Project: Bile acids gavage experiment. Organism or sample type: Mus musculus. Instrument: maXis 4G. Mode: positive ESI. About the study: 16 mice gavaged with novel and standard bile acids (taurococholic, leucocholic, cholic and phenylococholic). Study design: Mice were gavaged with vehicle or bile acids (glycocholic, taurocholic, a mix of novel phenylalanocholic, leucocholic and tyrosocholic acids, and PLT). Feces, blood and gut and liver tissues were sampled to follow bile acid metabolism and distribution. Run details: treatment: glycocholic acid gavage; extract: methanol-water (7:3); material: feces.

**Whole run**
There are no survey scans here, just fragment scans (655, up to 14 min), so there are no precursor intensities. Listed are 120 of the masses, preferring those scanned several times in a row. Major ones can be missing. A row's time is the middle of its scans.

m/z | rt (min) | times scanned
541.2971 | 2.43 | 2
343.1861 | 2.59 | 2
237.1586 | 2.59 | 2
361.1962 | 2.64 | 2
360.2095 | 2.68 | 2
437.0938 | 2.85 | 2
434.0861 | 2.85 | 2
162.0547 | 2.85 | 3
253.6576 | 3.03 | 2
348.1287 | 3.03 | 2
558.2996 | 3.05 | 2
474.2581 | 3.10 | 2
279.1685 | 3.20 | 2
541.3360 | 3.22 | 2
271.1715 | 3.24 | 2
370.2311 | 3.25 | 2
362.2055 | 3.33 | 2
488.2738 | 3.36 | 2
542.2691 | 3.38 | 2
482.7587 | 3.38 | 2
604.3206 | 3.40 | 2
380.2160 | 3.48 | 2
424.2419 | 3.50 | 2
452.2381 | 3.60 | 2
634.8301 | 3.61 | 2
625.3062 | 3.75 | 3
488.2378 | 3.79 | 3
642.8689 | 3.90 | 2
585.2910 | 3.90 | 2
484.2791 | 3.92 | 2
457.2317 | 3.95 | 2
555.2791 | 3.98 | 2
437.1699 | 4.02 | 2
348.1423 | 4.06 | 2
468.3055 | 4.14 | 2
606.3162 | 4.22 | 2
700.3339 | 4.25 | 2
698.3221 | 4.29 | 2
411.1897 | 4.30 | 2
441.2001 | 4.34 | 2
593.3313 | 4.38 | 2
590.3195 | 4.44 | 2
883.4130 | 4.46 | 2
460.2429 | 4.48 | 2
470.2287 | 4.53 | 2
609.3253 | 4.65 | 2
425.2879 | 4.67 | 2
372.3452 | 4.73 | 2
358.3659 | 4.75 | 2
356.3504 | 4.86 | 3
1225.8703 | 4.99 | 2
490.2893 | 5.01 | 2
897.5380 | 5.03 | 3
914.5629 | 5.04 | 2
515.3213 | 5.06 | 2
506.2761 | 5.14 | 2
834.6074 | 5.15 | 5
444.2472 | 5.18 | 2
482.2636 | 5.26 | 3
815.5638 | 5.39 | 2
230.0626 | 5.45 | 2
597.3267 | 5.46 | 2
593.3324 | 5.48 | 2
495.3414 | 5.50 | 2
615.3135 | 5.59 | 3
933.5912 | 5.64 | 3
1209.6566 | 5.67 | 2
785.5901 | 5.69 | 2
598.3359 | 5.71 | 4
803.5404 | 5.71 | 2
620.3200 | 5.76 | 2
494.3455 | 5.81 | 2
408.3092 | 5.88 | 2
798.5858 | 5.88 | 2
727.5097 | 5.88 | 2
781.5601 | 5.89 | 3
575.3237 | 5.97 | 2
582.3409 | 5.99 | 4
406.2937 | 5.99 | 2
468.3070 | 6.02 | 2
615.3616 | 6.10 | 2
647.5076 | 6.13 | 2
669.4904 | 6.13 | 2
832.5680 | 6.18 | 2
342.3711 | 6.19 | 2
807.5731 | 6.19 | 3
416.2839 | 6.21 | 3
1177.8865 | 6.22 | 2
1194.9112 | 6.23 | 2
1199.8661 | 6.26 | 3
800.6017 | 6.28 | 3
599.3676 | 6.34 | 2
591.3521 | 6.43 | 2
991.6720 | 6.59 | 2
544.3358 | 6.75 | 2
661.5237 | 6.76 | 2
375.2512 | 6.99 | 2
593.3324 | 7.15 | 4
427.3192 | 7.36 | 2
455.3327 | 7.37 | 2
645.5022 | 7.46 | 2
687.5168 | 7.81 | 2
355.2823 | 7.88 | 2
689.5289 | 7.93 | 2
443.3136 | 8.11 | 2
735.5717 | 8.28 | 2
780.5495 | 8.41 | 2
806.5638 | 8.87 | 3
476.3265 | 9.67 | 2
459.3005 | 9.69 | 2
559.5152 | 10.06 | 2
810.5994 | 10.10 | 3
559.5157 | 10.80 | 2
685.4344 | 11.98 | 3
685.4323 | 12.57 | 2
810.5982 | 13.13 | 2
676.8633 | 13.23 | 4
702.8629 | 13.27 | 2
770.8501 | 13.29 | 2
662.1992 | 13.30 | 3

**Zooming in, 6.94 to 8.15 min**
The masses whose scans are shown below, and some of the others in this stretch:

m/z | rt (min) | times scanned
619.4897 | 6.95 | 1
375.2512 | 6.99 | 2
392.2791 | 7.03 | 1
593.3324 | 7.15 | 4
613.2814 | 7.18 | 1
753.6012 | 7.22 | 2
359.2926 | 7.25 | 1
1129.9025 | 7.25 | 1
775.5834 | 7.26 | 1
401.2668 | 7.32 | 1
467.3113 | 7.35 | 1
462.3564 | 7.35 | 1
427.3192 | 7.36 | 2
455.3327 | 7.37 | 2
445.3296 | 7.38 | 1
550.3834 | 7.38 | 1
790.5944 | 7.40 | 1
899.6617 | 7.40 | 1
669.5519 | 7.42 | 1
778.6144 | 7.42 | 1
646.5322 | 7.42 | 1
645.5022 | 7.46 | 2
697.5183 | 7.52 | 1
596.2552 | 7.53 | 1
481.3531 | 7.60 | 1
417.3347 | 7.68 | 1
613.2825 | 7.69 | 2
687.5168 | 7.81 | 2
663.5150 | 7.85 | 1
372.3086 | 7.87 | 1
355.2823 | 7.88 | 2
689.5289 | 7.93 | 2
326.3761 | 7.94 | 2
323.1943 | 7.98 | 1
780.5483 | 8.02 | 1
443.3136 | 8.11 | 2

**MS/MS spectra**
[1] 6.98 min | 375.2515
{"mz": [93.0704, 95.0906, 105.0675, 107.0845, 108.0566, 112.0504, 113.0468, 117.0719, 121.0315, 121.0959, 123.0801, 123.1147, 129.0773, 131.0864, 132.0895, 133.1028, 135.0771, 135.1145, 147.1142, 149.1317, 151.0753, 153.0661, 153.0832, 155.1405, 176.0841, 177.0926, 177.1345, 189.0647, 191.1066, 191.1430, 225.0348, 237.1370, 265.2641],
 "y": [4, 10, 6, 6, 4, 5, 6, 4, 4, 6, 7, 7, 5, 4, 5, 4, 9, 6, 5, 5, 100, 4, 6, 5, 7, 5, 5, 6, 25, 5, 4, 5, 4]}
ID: The ion is C23H35O4+. (p = 0.96).
Peak assignments:
- 191.1430 = C13H19O+
- 191.1066 = C12H15O2+
- 177.0926 = C11H13O2+
- 151.0753 = C9H11O2+
- 131.0864 = C10H11+
- 123.0801 = C8H11O+
- 93.0704 = C7H9+

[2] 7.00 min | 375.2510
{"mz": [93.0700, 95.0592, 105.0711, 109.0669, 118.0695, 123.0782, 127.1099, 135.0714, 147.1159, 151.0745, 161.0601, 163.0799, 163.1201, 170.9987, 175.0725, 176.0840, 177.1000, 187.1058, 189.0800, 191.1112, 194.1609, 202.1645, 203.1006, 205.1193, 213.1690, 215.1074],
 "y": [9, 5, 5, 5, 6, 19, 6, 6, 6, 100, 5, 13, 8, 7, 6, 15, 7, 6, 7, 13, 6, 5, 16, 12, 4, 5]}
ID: Tentative composition C23H35O4+.

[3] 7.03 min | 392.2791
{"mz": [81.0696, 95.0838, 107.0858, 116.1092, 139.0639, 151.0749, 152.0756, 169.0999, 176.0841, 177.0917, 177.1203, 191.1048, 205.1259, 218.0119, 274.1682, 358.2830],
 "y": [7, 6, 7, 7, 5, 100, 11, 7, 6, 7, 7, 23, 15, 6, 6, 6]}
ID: The ion is C23H38NO4+. (p = 0.98).
Peak assignments:
- 177.0917 = C11H13O2+
- 151.0749 = C9H11O2+
- 107.0858 = C8H11+
- 81.0696 = C6H9+

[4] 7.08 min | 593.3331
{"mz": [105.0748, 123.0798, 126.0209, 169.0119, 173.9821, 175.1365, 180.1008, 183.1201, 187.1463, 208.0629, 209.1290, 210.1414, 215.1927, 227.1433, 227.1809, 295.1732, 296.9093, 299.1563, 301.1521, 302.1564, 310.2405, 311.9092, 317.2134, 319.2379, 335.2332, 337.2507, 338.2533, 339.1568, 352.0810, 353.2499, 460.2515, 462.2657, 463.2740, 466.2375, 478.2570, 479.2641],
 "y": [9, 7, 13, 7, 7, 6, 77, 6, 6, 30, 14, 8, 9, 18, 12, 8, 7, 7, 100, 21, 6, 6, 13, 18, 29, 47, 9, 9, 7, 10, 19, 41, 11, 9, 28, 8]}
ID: Tentative composition C33H45N4O6+. (p = 0.82). Likely class: Tetrapyrroles and derivatives. A better scan would help confirm this.
Possible structures for C33H44N4O6 [M+H]+ (probability):
- Urobilinogen, CCC1=C(C)C(Cc2[nH]c(Cc3[nH]c(CC4NC(=O)C(C)=C4CC)c(C)c3CCC(=O)O)c(CCC(=O)O)c2C)NC1=O: 9%
- CCC1=C(C)C(Cc2[nH]c(Cc3[nH]c(C=C4NC(=O)C(C)C4CC)c(C)c3CCC(O)O)c(CCC(=O)O)c2C)=NC1=O: 3%
- C=CC1=C(C)C(Cc2[nH]c(Cc3[nH]c(C=C4NC(=O)C(C)C4CC)c(C)c3CCC(O)O)c(CCC(=O)O)c2C)NC1=O: 3%
- CCC1=C(C)C(Cc2[nH]c(Cc3[nH]c(C=C4NC(O)C(C)C4CC)c(C)c3CCC(=O)O)c(CCC(=O)O)c2C)=NC1=O: 3%
- C=CC1=C(C)C(Cc2[nH]c(Cc3[nH]c(CC4NC(=O)C(C)C4CC)c(C)c3CCC(=O)O)c(CCC(=O)O)c2C)NC1=O: 3%
- something else: 79%
Peak assignments:
- 479.2641 = C27H35N4O4+
- 478.2570 = C29H36NO5+
- 462.2657 = C29H36NO4+
- 353.2499 = C24H33O2+
- 339.1568 = C16H23N2O6+
- 337.2507 = C19H33N2O3+
- 335.2332 = C19H31N2O3+
- 319.2379 = C19H31N2O2+
- 317.2134 = C20H29O3+
- 301.1521 = C12H21N4O5+
- 299.1563 = C21H19N2+
- 227.1809 = C17H23+
- 227.1433 = C16H19O+
- 209.1290 = C11H17N2O2+
- 208.0629 = C13H8N2O+•
- 123.0798 = C8H11O+

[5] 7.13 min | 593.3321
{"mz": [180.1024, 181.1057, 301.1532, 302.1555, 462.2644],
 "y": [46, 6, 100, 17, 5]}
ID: C33H45N4O6+; most likely C33H44N4O6 as [M+H]+. No structure assigned. (p = 0.98). Likely class: Tetrapyrroles and derivatives.
Possible structures for C33H44N4O6 [M+H]+ (probability):
- Urobilinogen, CCC1=C(C)C(Cc2[nH]c(Cc3[nH]c(CC4NC(=O)C(C)=C4CC)c(C)c3CCC(=O)O)c(CCC(=O)O)c2C)NC1=O: 45%
- something else: 55%
Peak assignments:
- 462.2644 = C29H36NO4+
- 180.1024 = C10H14NO2+

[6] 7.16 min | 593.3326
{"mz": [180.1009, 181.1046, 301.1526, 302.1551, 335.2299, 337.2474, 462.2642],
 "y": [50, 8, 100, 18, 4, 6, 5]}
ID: C33H45N4O6+; most likely C33H44N4O6 as [M+H]+. No structure assigned. (p = 0.97). Likely class: Tetrapyrroles and derivatives.
Possible structures for C33H44N4O6 [M+H]+ (probability):
- Urobilinogen, CCC1=C(C)C(Cc2[nH]c(Cc3[nH]c(CC4NC(=O)C(C)=C4CC)c(C)c3CCC(=O)O)c(CCC(=O)O)c2C)NC1=O: 45%
- something else: 55%
Peak assignments:
- 462.2642 = C29H36NO4+
- 335.2299 = C14H31N4O5+

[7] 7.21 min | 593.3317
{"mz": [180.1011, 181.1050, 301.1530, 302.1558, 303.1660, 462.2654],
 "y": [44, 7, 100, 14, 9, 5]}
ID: C33H45N4O6+; most likely C33H44N4O6 as [M+H]+. No structure assigned. (p = 0.97). Likely class: Tetrapyrroles and derivatives.
Possible structures for C33H44N4O6 [M+H]+ (probability):
- Urobilinogen, CCC1=C(C)C(Cc2[nH]c(Cc3[nH]c(CC4NC(=O)C(C)=C4CC)c(C)c3CCC(=O)O)c(CCC(=O)O)c2C)NC1=O: 45%
- something else: 55%
Peak assignments:
- 462.2654 = C29H36NO4+
- 303.1660 = C12H23N4O5+

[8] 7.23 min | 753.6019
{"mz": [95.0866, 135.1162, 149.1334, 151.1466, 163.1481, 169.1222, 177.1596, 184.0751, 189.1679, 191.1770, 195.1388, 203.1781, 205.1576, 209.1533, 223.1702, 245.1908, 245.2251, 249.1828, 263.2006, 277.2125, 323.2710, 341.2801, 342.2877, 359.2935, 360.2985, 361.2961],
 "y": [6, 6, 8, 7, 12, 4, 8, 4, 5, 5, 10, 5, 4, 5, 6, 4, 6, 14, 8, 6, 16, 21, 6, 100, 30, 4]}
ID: The ion is C48H81O6+. A better scan would help confirm this. (p = 0.98).
Peak assignments:
- 359.2935 = C24H39O2+
- 263.2006 = C17H27O2+
- 245.1908 = C17H25O+
- 223.1702 = C14H23O2+
- 209.1533 = C13H21O2+
- 195.1388 = C12H19O2+
- 169.1222 = C10H17O2+
- 163.1481 = C12H19+
- 149.1334 = C11H17+
- 135.1162 = C10H15+
- 95.0866 = C7H11+

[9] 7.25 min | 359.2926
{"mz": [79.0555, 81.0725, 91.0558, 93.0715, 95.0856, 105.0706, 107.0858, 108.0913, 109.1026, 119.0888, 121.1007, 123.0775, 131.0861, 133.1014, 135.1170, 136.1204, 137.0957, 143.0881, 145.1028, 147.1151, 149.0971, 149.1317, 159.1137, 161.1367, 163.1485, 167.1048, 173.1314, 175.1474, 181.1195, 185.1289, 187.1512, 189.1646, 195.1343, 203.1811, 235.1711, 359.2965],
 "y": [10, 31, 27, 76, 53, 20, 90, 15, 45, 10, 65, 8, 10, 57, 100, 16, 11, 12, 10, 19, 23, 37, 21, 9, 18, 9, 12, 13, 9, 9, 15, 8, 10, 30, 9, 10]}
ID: The ion is C24H39O2+. (p = 1.00). Likely class: Steroids and steroid derivatives.
Peak assignments:
- 359.2965 = C24H39O2+ (precursor)
- 235.1711 = C15H23O2+
- 203.1811 = C15H23+
- 189.1646 = C14H21+
- 175.1474 = C13H19+
- 163.1485 = C12H19+
- 149.0971 = C10H13O+
- 137.0957 = C9H13O+
- 135.1170 = C10H15+
- 133.1014 = C10H13+
- 131.0861 = C10H11+
- 121.1007 = C9H13+
- 107.0858 = C8H11+
- 105.0706 = C8H9+
- 95.0856 = C7H11+
- 79.0555 = C6H7+

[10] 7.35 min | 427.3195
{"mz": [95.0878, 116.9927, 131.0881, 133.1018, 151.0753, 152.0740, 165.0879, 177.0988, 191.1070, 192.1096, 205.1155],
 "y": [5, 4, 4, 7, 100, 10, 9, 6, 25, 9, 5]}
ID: C28H43O3+; most likely C28H42O3 as [M+H]+. No structure assigned. (p = 0.76). Likely class: Prenol lipids.
Possible structures for C28H42O3 [M+H]+ (probability):
- 13'-Hydroxy-gamma-tocotrienol, CC(=CCCC(C)=CCCC(C)=CCCC1(C)CCc2cc(O)c(C)c(C)c2O1)CO: 8%
- CC(C)=CCCC(C)=CCCC(C)=CCCC1(C)CCc2cc(OO)c(C)c(C)c2O1: 3%
- something else: 89%
Peak assignments:
- 191.1070 = C12H15O2+
- 151.0753 = C9H11O2+
- 133.1018 = C10H13+

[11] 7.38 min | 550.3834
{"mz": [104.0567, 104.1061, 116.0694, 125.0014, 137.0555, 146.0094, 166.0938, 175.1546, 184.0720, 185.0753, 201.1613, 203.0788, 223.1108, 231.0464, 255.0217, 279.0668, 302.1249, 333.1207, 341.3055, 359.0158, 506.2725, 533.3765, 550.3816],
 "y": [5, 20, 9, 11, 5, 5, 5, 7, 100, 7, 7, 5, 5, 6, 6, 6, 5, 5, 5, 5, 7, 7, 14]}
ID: Level 3: LPC 20:1 | C28H56NO7P | [M+H]+. Double-bond position and branching are not determined.
Peak assignments:
- 550.3816 = C28H57NO7P+ (precursor)
- 341.3055 = C21H41O3+
- 104.1061 = C5H14NO+

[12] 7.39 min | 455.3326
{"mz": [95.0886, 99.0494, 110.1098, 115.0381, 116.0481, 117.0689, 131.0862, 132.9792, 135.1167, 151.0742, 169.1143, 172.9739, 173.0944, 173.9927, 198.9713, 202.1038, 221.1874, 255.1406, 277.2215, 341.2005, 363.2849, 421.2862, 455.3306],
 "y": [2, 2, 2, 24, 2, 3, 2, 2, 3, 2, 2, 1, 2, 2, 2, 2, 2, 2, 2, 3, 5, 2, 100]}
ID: Fragments with one fitting formula: 135.1167 C10H15+, 131.0862 C10H11+. No confident formula. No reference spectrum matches.

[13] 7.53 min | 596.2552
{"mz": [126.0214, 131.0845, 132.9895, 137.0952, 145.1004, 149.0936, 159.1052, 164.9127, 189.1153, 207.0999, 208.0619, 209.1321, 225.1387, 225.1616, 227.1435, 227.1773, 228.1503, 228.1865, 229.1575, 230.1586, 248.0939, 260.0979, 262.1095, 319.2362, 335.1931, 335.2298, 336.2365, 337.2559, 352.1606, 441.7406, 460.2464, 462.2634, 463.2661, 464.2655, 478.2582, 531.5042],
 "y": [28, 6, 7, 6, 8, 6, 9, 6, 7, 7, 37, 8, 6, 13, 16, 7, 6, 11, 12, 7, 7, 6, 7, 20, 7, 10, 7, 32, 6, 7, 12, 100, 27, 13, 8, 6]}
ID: C26H46NO10S2+; most likely C26H45NO10S2 as [M+H]+. No structure assigned. (p = 0.83). Likely class: Steroids and steroid derivatives.
Possible structures for C26H45NO10S2 [M+H]+ (probability):
- 3-Sulfocholyltaurine, CC(CCC(=O)NCCS(=O)(=O)O)C1CCC2C3C(O)CC4CC(OS(=O)(=O)O)CCC4(C)C3CC(O)C12C: 45%
- CC(CCC(=O)NCCS(=O)(=O)O)C1CCC2C3C(OS(=O)(=O)O)CC4CC(O)CCC4(C)C3CC(O)C12C: 14%
- CC(CCC(=O)NCCS(=O)(=O)O)C1CCC2C3C(O)CC4CC(O)CCC4(C)C3CC(OS(=O)(=O)O)C12C (in silico): 3%
- something else: 38%
Peak assignments:
- 337.2559 = C21H37OS+
- 260.0979 = C7H18NO9+
- 230.1586 = C12H24NOS+
- 228.1865 = C17H24+•
- 227.1435 = C16H19O+
- 209.1321 = C16H17+
- 208.0619 = C10H10NO4+
- 145.1004 = C11H13+
- 126.0214 = C2H8NO3S+

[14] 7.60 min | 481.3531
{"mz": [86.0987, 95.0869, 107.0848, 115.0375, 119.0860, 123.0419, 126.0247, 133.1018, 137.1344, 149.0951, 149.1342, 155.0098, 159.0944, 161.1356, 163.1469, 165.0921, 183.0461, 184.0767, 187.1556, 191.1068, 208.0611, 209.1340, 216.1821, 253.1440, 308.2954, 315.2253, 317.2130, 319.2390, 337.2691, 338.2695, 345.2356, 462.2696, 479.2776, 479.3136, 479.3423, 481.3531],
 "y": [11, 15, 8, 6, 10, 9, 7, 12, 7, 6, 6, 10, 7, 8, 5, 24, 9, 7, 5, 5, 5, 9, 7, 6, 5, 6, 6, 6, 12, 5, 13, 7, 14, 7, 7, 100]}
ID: Fragments with one fitting formula: 133.1018 C10H13+, 119.0860 C9H11+. No confident formula. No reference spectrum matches.

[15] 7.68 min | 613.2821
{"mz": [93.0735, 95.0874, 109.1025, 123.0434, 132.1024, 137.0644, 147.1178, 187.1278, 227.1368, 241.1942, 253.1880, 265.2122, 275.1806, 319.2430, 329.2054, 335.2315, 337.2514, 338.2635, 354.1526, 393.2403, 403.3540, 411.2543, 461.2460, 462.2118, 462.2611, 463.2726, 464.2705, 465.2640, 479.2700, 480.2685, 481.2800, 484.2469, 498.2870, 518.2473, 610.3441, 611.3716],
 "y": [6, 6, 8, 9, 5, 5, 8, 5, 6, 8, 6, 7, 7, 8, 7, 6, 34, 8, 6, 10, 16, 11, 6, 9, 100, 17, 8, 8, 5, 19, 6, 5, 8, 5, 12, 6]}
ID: Fragments with one fitting formula: 147.1178 C11H15+, 109.1025 C8H13+. No confident formula. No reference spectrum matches.

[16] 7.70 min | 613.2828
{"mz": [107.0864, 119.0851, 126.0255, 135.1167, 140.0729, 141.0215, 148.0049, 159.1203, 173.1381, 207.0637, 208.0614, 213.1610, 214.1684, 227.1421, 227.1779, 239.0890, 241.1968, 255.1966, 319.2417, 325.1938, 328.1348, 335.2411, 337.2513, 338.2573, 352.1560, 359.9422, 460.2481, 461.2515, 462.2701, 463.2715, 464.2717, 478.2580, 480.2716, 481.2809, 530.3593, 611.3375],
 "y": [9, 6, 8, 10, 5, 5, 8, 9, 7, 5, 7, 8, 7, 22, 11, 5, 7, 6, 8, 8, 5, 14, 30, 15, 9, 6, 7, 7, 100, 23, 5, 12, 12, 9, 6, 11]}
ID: Fragments with one fitting formula: 135.1167 C10H15+, 119.0851 C9H11+, 107.0864 C8H11+. No confident formula. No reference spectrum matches.

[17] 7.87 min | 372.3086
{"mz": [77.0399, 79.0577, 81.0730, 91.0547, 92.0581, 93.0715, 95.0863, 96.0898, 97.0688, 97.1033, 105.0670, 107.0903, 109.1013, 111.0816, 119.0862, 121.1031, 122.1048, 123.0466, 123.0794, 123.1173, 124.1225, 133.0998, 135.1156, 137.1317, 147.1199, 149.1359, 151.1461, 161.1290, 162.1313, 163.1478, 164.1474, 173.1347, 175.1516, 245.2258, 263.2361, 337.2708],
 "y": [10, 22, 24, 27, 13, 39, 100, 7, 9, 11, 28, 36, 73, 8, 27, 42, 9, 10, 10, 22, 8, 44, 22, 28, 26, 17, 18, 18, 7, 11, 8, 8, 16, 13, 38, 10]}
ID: Probably MG 18:2, C21H38O4, as [M+NH4]+.

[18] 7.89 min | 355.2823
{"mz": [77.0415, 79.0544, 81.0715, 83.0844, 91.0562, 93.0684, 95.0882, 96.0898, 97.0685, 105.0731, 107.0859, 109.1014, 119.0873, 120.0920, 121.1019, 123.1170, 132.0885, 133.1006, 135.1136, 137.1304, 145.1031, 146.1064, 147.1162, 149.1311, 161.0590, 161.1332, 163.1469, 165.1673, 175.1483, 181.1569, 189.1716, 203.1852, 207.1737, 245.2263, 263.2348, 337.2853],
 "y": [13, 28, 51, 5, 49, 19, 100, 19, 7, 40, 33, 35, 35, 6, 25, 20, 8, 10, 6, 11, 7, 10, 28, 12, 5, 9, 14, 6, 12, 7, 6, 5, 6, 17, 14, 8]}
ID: Appears at about the same time as scan 17, and together they fit one molecule, C21H38O4, as [M+NH4]+ there and [M+H]+ here. The ion is then C21H39O4+.

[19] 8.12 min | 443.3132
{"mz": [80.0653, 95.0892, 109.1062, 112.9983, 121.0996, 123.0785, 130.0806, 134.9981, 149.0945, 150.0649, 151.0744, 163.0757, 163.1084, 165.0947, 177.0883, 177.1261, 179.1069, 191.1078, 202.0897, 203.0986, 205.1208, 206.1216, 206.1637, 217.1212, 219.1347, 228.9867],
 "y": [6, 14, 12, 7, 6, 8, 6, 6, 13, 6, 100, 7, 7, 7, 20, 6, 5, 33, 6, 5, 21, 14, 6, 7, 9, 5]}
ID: Tentative composition C28H43O4+. A better scan would help confirm this.

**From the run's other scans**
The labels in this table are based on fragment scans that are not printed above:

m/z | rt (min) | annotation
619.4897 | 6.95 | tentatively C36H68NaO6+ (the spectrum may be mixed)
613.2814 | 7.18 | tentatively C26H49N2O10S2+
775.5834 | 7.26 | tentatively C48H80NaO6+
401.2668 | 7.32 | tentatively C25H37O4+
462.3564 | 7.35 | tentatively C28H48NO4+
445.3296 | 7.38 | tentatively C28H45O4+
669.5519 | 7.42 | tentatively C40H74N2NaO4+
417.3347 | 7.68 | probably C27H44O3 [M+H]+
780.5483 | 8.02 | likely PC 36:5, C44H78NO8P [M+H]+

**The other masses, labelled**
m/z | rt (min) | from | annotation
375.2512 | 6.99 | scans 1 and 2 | C23H35O4+
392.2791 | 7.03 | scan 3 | C23H38NO4+
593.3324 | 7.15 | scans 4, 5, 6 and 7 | probably C33H44N4O6 [M+H]+
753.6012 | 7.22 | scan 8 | probably C48H81O6+
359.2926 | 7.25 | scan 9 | C24H39O2+
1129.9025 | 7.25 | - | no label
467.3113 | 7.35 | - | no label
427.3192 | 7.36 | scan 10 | probably C28H42O3 [M+H]+
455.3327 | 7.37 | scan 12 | no label
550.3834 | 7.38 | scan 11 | LPC 20:1, C28H56NO7P [M+H]+
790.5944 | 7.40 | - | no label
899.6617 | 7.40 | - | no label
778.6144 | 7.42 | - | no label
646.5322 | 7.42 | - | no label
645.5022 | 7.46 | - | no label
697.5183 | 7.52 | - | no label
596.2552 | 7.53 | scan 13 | probably C26H45NO10S2 [M+H]+
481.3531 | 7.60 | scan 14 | no label
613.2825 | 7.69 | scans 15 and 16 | no label
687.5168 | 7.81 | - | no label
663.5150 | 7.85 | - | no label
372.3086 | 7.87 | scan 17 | likely MG 18:2, C21H38O4 [M+NH4]+
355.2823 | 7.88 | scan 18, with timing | probably [M+H]+ of the molecule that gives 372.3086 (likely MG 18:2)
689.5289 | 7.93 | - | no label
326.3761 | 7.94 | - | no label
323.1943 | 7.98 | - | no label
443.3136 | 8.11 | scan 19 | tentatively C28H43O4+

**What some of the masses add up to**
- At 7.87 min, 2 masses probably come from one molecule, likely MG 18:2 (C21H38O4): 372.3086 [M+NH4]+ and 355.2823 [M+H]+.